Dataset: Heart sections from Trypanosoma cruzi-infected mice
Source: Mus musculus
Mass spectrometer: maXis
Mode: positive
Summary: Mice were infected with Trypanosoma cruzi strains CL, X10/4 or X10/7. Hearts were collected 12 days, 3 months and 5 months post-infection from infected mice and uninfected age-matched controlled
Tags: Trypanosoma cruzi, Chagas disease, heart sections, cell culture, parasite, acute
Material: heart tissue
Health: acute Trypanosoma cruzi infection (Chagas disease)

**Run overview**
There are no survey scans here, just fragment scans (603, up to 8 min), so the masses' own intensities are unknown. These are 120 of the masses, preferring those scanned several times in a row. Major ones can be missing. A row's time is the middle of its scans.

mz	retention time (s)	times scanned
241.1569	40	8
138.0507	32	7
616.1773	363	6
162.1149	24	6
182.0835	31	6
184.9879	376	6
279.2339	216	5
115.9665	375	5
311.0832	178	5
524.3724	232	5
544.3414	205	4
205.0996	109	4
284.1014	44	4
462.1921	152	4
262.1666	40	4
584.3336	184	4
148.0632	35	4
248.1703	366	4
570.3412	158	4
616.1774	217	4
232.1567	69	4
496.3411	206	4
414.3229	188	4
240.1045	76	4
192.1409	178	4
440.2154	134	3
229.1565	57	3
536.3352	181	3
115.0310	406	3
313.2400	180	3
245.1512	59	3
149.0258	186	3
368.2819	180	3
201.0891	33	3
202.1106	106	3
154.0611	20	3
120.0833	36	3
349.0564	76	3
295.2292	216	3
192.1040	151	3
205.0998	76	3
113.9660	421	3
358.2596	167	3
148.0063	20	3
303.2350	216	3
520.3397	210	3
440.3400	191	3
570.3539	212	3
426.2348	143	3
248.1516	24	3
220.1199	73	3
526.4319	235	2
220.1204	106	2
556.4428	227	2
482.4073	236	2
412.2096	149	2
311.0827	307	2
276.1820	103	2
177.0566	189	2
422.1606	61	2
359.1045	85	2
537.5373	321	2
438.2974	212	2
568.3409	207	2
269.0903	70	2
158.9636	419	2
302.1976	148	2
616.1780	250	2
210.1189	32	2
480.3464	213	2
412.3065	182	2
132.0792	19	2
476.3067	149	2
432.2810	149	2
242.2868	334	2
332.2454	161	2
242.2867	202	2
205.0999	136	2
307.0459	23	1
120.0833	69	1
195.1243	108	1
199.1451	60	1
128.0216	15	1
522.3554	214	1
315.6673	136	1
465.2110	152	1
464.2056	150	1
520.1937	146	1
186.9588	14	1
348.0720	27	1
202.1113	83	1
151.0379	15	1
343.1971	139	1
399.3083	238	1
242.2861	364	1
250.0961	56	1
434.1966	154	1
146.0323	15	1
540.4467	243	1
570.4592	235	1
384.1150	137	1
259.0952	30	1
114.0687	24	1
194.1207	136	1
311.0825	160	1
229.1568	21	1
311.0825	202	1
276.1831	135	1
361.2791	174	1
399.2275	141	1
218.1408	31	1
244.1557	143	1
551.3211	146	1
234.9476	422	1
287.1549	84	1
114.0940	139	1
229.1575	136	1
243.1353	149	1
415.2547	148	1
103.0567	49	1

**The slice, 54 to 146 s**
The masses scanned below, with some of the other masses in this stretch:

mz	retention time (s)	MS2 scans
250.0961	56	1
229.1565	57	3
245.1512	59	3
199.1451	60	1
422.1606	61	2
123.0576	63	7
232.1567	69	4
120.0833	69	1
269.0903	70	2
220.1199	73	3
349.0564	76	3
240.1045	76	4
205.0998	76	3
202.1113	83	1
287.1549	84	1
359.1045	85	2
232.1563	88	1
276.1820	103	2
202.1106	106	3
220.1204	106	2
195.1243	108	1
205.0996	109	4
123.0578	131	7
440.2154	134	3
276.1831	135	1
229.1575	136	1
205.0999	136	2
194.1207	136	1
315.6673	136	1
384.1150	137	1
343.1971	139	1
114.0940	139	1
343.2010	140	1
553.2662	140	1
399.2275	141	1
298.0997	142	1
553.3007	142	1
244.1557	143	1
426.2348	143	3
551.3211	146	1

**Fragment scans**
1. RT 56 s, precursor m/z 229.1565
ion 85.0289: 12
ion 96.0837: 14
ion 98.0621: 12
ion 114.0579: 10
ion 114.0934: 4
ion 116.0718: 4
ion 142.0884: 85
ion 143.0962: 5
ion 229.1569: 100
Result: Best ion formula, uncertain: C11H21N2O3+. A better scan would help confirm this.

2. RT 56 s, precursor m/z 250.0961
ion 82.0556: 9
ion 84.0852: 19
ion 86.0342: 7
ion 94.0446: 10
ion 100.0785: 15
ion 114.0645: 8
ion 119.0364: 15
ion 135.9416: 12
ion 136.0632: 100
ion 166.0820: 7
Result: Likely formula C10H11N5O3 ([M+H]+, ion C10H12N5O3+). A better scan would help confirm this. Estimated probability 0.73.
Peak formulas, by exact mass: 119.0364: C5H3N4+ (C5H9NO3 lost)

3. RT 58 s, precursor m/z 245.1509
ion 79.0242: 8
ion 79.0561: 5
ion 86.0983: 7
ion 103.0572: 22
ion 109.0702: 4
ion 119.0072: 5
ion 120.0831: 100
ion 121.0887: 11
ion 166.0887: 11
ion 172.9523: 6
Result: The ion is C11H21N2O4+. A better scan would help confirm this. Much of the strong signal is not assigned to this ion.

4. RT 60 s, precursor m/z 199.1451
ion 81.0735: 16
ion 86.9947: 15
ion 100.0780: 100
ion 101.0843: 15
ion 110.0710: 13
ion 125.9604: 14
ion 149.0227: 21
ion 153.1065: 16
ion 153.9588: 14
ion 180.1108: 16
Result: Best ion formula, uncertain: C10H19N2O2+. A better scan would help confirm this. Much of the strong signal is not assigned to this ion.

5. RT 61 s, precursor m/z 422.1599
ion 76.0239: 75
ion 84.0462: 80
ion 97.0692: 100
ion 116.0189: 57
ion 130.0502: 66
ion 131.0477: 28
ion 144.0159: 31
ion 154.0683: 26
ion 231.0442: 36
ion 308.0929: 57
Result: Best ion formula, uncertain: C16H28N3O8S+. A better scan would help confirm this. Estimated probability 0.74.
Peak formulas, by exact mass: 154.0683: C8H12NS+ | 130.0502: C5H8NO3+

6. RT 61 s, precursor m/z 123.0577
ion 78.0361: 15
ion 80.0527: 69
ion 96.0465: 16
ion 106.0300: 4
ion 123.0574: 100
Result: Precursor loses HCN to 96.0465, HNCO to 80.0527, CH3NO to 78.0361. No confident formula. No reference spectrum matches.

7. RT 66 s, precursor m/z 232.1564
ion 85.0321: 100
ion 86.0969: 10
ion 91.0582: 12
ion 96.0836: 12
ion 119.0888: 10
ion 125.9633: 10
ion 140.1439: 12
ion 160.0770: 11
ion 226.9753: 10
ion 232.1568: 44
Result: The ion is C11H22NO4+. A better scan would help confirm this. Much of the strong signal is not assigned to this ion.

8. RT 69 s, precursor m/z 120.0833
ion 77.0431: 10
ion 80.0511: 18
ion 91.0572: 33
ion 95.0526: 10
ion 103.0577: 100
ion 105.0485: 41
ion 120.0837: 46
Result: Best ion formula, uncertain: C5H14NS+. This spectrum alone may not be enough to confirm it. Estimated probability 0.66.
Peak formulas, by exact mass: 120.0837: C5H14NS+ precursor | 103.0577: C5H11S+ (NH3 lost) | 91.0572: C4H11S+ (CH3N lost) | 77.0431: C3H9S+ (C2H5N lost)

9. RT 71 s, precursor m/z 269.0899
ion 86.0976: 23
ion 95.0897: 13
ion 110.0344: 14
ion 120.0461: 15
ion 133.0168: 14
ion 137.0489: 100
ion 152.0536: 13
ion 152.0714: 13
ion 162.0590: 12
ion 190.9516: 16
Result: Likely Inosine, O=c1nc[nH]c2c1ncn2C1OC(CO)C(O)C1O (C10H12N4O5, [M+H]+). Estimated probability 0.83. Likely class: Purine nucleosides. A better scan would help confirm this.
Ranked candidates for C10H12N4O5 [M+H]+: Inosine, O=c1nc[nH]c2c1ncn2C1OC(CO)C(O)C1O 83% | other 17%
Peak formulas, by exact mass: 152.0714: C8H10NO2+ (C2H3N3O3 lost) | 120.0461: C7H6NO+ (C3H7N3O4 lost) | 110.0344: C4H4N3O+ (C6H9NO4 lost)

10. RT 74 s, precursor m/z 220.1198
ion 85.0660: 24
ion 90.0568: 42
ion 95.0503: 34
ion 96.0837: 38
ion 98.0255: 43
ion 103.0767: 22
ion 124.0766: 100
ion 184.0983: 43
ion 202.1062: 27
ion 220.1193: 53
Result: Tentatively pantothenic acid, CC(C)(CO)C(O)C(=O)NCCC(=O)O (C9H17NO5, [M+H]+). Estimated probability 0.58.
Ranked candidates for C9H17NO5 [M+H]+: pantothenic acid, CC(C)(CO)C(O)C(=O)NCCC(=O)O 58% | other 42%
Peak formulas, by exact mass: 220.1193: C9H18NO5+ precursor | 202.1062: C9H16NO4+ (H2O lost) | 184.0983: C9H14NO3+ (2 H2O lost) | 124.0766: C7H10NO+ | 103.0767: C5H11O2+ (C4H7NO3 lost) | 95.0503: C6H7O+ | 85.0660: C5H9O+ (C4H9NO4 lost)

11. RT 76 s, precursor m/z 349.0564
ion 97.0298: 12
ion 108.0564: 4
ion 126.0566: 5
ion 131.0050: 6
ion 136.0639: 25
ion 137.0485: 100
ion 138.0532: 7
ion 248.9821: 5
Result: Tentatively Inosine-5'-monophosphate, O=c1nc[nH]c2c1ncn2C1OC(COP(=O)(O)O)C(O)C1O (C10H13N4O8P, [M+H]+). Estimated probability 0.64.
Ranked candidates for C10H13N4O8P [M+H]+: Inosine-5'-monophosphate, O=c1nc[nH]c2c1ncn2C1OC(COP(=O)(O)O)C(O)C1O 64% | other 36%
Peak formulas, by exact mass: 126.0566: C6H8NO2+ | 97.0298: C5H5O2+

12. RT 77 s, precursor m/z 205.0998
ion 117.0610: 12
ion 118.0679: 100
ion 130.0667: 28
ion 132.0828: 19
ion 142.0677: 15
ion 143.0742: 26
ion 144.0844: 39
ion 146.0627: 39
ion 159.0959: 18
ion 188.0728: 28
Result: Precursor loses NH3 to 188.0728, C2H5NO2 to 130.0667. Formula candidates: C8H17N2O2S+, score 0.90. Top candidate: [M+H]+ of C8H16N2O2S. If C8H17N2O2S+: peaks explained: 188.0728 C8H14NO2S+, 159.0959 C7H15N2S+, 146.0627 C6H12NOS+, 144.0844 C7H14NS+, 142.0677 C7H12NS+, 132.0828 C6H14NS+, 118.0679 C5H12NS+. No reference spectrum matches.

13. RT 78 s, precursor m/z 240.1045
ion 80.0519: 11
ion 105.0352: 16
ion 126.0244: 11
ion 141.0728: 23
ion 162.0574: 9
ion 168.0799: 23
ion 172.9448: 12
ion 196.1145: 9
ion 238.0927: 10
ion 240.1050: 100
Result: Precursor loses CO2 to 196.1145, C6H6 to 162.0574. Formula candidates: C12H18NO2S+, score 0.17. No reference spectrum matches.

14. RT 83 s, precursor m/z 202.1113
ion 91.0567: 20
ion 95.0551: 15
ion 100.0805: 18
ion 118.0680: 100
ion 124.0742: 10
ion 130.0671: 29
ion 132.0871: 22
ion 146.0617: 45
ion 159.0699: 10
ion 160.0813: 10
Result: No confident formula. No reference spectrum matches.

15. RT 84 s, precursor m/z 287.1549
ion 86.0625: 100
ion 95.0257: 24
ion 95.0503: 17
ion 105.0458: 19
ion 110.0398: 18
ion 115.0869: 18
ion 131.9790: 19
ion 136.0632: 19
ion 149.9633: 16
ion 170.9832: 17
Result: Small ions: 115.0869 C5H11N2O+. No confident formula. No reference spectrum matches.

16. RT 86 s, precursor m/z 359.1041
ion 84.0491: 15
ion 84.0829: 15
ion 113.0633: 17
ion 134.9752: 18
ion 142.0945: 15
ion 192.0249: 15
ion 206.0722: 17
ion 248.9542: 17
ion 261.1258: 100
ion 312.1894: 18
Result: Likely formula C11H23N2O7PS ([M+H]+, ion C11H24N2O7PS+). Estimated probability 0.89.
Ranked candidates for C11H23N2O7PS [M+H]+: Phosphopantetheine, CC(C)(COP(=O)(O)O)C(O)C(=O)NCCC(=O)NCCS 47% | CC(C)(CO)C(OP(=O)(O)O)C(=O)NCCC(=O)NCCS 5% | 4'-Phosphopantetheine, CC(C)(COO[PH](=O)O)C(O)C(=O)NCCC(=O)NCCS 4% | CC(C)(COP(=O)(O)O)CC(=O)NCC(O)C(=O)NCCS (in silico) 3% | other 41%
Peak formulas, by exact mass: 261.1258: C11H21N2O3S+ (H3PO4 lost)

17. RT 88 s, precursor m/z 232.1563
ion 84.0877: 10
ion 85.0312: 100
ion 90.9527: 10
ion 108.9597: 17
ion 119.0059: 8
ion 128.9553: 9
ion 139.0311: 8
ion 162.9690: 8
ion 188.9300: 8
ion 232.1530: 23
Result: Best ion formula, uncertain: C11H22NO4+. A better scan would help confirm this. Much of the strong signal is not assigned to this ion.

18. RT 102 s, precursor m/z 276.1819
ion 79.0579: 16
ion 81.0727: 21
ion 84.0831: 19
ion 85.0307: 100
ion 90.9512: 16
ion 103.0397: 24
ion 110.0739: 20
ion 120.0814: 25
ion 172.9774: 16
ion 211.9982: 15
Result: Best ion formula, uncertain: C13H26NO5+. A better scan would help confirm this. Much of the strong signal is not assigned to this ion.

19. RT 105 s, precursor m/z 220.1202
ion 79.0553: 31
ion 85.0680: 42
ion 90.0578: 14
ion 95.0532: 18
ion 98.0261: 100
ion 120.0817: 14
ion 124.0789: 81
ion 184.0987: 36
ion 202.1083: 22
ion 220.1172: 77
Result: Best ion formula, uncertain: C9H18NO5+. Much of the strong signal is not assigned to this ion.

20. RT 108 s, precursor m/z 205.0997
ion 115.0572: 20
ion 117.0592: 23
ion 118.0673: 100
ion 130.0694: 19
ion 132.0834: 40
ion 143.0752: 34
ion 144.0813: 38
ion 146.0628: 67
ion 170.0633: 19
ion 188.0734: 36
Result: Likely formula C11H12N2O2 ([M+H]+, ion C11H13N2O2+). Much of the strong signal is not assigned to this ion.

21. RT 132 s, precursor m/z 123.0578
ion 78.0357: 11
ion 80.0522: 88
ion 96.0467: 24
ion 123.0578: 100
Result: Best ion formula, uncertain: C3H11N2OS+. May be an in-source fragment.

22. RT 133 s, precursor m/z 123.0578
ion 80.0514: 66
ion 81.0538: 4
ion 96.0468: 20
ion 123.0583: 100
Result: Best ion formula, uncertain: C3H11N2OS+. May be an in-source fragment.

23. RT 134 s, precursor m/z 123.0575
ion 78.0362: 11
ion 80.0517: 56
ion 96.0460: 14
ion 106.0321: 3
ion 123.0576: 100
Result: Precursor loses HCN to 96.0460, HNCO to 80.0517, CH3NO to 78.0362. Small ions: 96.0460 C5H6NO+. No confident formula. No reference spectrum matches.

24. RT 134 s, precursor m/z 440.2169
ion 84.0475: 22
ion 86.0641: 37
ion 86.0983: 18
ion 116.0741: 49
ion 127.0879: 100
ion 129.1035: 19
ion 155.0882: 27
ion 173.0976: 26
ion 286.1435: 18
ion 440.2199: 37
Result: [M+H]+ of C19H29N5O7; a weak lead is NCC(=O)N1CCCC1C(=O)N1CC(O)CC1C(=O)NCC(=O)N1CCCC1C(=O)O or something close to it. A better scan would help confirm this. Estimated probability 0.62.
Peak formulas, by exact mass: 286.1435: C17H20NO3+ (C2H10N4O4 lost) | 173.0976: C12H13O+ | 129.1035: C6H13N2O+ | 127.0879: C6H11N2O+

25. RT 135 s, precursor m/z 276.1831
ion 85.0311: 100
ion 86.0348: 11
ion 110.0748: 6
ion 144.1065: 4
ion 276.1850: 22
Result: The ion is C13H26NO5+. A better scan would help confirm this. Much of the strong signal is not assigned to this ion.

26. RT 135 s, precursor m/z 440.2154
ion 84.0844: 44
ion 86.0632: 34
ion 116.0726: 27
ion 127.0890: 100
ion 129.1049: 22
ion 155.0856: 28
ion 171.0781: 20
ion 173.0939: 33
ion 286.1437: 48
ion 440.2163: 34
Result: Best ion formula, uncertain: C19H30N5O7+. A better scan would help confirm this. Much of the strong signal is not assigned to this ion.

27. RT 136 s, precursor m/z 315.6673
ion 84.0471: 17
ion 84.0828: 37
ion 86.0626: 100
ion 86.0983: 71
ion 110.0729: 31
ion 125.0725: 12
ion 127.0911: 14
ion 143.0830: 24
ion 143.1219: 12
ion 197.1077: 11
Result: No confident formula. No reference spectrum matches.

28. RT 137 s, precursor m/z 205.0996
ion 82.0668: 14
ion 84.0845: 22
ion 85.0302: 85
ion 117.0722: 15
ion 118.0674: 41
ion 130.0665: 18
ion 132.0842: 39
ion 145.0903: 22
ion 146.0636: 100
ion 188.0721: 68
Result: Best ion formula, uncertain: C11H13N2O2+. A better scan would help confirm this. Much of the strong signal is not assigned to this ion.

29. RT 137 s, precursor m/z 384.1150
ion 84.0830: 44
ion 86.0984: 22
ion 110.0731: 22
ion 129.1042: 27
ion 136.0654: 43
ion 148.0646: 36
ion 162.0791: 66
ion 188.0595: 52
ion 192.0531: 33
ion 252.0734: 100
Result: [M+H]+ of C14H17N5O8. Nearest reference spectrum S-N6-succinyladenosine, O=C(O)CC(Nc1ncnc2c1ncn2C1OC(CO)C(O)C1O)C(=O)O; the fit is partial, so an isomer is as likely.
Peak formulas, by exact mass: 252.0734: C9H10N5O4+ (C5H8O4 lost)

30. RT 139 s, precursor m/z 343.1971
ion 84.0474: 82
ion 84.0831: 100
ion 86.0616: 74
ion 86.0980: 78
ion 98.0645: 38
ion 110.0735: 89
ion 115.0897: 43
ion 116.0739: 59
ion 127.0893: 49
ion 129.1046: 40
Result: Best ion formula, uncertain: C15H27N4O5+. This spectrum alone may not be enough to confirm it.

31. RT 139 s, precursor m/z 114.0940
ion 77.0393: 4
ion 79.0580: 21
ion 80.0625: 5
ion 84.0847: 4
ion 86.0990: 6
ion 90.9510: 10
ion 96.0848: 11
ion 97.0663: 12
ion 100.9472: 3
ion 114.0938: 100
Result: Precursor loses NH3 to 97.0663, CO to 86.0990, H2O + NH3 to 79.0580. Small ions: 97.0663 C6H9O+. No confident formula. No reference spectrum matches.

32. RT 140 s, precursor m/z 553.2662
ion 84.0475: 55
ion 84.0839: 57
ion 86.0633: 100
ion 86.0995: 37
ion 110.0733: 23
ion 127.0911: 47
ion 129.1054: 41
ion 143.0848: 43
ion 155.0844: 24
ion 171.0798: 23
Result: No confident formula. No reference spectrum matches.

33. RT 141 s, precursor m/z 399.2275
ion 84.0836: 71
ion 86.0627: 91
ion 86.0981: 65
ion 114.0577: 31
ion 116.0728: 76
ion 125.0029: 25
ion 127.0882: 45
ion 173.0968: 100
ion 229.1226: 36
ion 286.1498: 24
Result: Small ions: 127.0882 C6H11N2O+, 86.0981 C5H12N+. Commonly read as 86.0981 (leucine or isoleucine immonium), though other structures fit. No confident formula. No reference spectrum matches.

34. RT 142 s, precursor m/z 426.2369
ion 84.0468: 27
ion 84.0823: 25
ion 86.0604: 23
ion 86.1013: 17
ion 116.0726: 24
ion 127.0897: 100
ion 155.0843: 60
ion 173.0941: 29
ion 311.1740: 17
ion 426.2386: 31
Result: Small ions: 86.0604 C4H8NO+, 84.0823 C5H10N+. Commonly read as 84.0823 (lysine or pipecolate immonium), though other structures fit. No confident formula. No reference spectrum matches.

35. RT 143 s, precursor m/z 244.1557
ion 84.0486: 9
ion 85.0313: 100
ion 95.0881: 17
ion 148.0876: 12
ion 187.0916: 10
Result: Best ion formula, uncertain: C12H22NO4+. A better scan would help confirm this. Much of the strong signal is not assigned to this ion.

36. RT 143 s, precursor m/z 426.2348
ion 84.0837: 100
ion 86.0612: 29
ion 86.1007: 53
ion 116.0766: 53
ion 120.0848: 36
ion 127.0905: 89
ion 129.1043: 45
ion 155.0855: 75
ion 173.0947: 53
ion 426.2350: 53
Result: Small ions: 86.0612 C4H8NO+. No confident formula. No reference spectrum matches.

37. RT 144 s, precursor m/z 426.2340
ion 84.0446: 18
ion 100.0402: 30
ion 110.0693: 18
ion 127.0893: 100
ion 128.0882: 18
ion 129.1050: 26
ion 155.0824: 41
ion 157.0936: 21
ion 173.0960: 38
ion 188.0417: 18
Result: Small ions: 100.0402 C4H6NO2+, 84.0446 C4H6NO+. Commonly read as 84.0446 (glutamate or glutamine fragment), though other structures fit. No confident formula. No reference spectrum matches.

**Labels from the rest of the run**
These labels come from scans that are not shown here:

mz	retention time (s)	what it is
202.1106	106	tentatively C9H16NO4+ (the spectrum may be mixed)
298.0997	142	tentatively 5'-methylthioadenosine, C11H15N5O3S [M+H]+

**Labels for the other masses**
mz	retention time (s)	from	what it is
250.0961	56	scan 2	probably C10H11N5O3 [M+H]+
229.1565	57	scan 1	tentatively C11H21N2O3+
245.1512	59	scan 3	probably C11H21N2O4+ (the spectrum may be mixed)
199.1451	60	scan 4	tentatively C10H19N2O2+ (the spectrum may be mixed)
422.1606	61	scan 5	tentatively C16H28N3O8S+
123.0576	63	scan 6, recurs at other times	not assigned (perhaps background, or a peak's tail)
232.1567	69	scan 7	probably C11H22NO4+ (the spectrum may be mixed)
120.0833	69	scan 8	tentatively C5H14NS+
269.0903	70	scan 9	likely Inosine, C10H12N4O5 [M+H]+
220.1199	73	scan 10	tentatively pantothenic acid, C9H17NO5 [M+H]+
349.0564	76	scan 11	tentatively Inosine-5'-monophosphate, C10H13N4O8P [M+H]+
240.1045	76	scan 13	not assigned
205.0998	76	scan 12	not assigned
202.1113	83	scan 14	not assigned
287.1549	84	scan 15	not assigned
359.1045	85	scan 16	probably C11H23N2O7PS [M+H]+
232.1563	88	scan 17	tentatively C11H22NO4+ (the spectrum may be mixed)
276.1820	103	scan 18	tentatively C13H26NO5+ (the spectrum may be mixed)
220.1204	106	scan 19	tentatively C9H18NO5+ (the spectrum may be mixed)
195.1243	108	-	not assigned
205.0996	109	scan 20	probably C11H12N2O2 [M+H]+ (the spectrum may be mixed)
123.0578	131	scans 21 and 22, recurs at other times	tentatively C3H11N2OS+ (perhaps background, or a peak's tail)
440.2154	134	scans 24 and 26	tentatively NCC(=O)N1CCCC1C(=O)N1CC(O)CC1C(=O)NCC(=O)N1CCCC1C(=O)O or an isomer, C19H29N5O7 [M+H]+
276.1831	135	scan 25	probably C13H26NO5+ (the spectrum may be mixed)
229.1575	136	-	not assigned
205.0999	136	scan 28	tentatively C11H13N2O2+ (the spectrum may be mixed)
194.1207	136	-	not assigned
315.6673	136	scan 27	not assigned
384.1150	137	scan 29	tentatively S-N6-succinyladenosine or an isomer, C14H17N5O8 [M+H]+
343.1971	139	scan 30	tentatively C15H27N4O5+
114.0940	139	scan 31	not assigned
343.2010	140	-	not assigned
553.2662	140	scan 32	not assigned
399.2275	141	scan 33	not assigned
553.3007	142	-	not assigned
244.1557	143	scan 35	tentatively C12H22NO4+ (the spectrum may be mixed)
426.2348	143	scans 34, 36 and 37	not assigned
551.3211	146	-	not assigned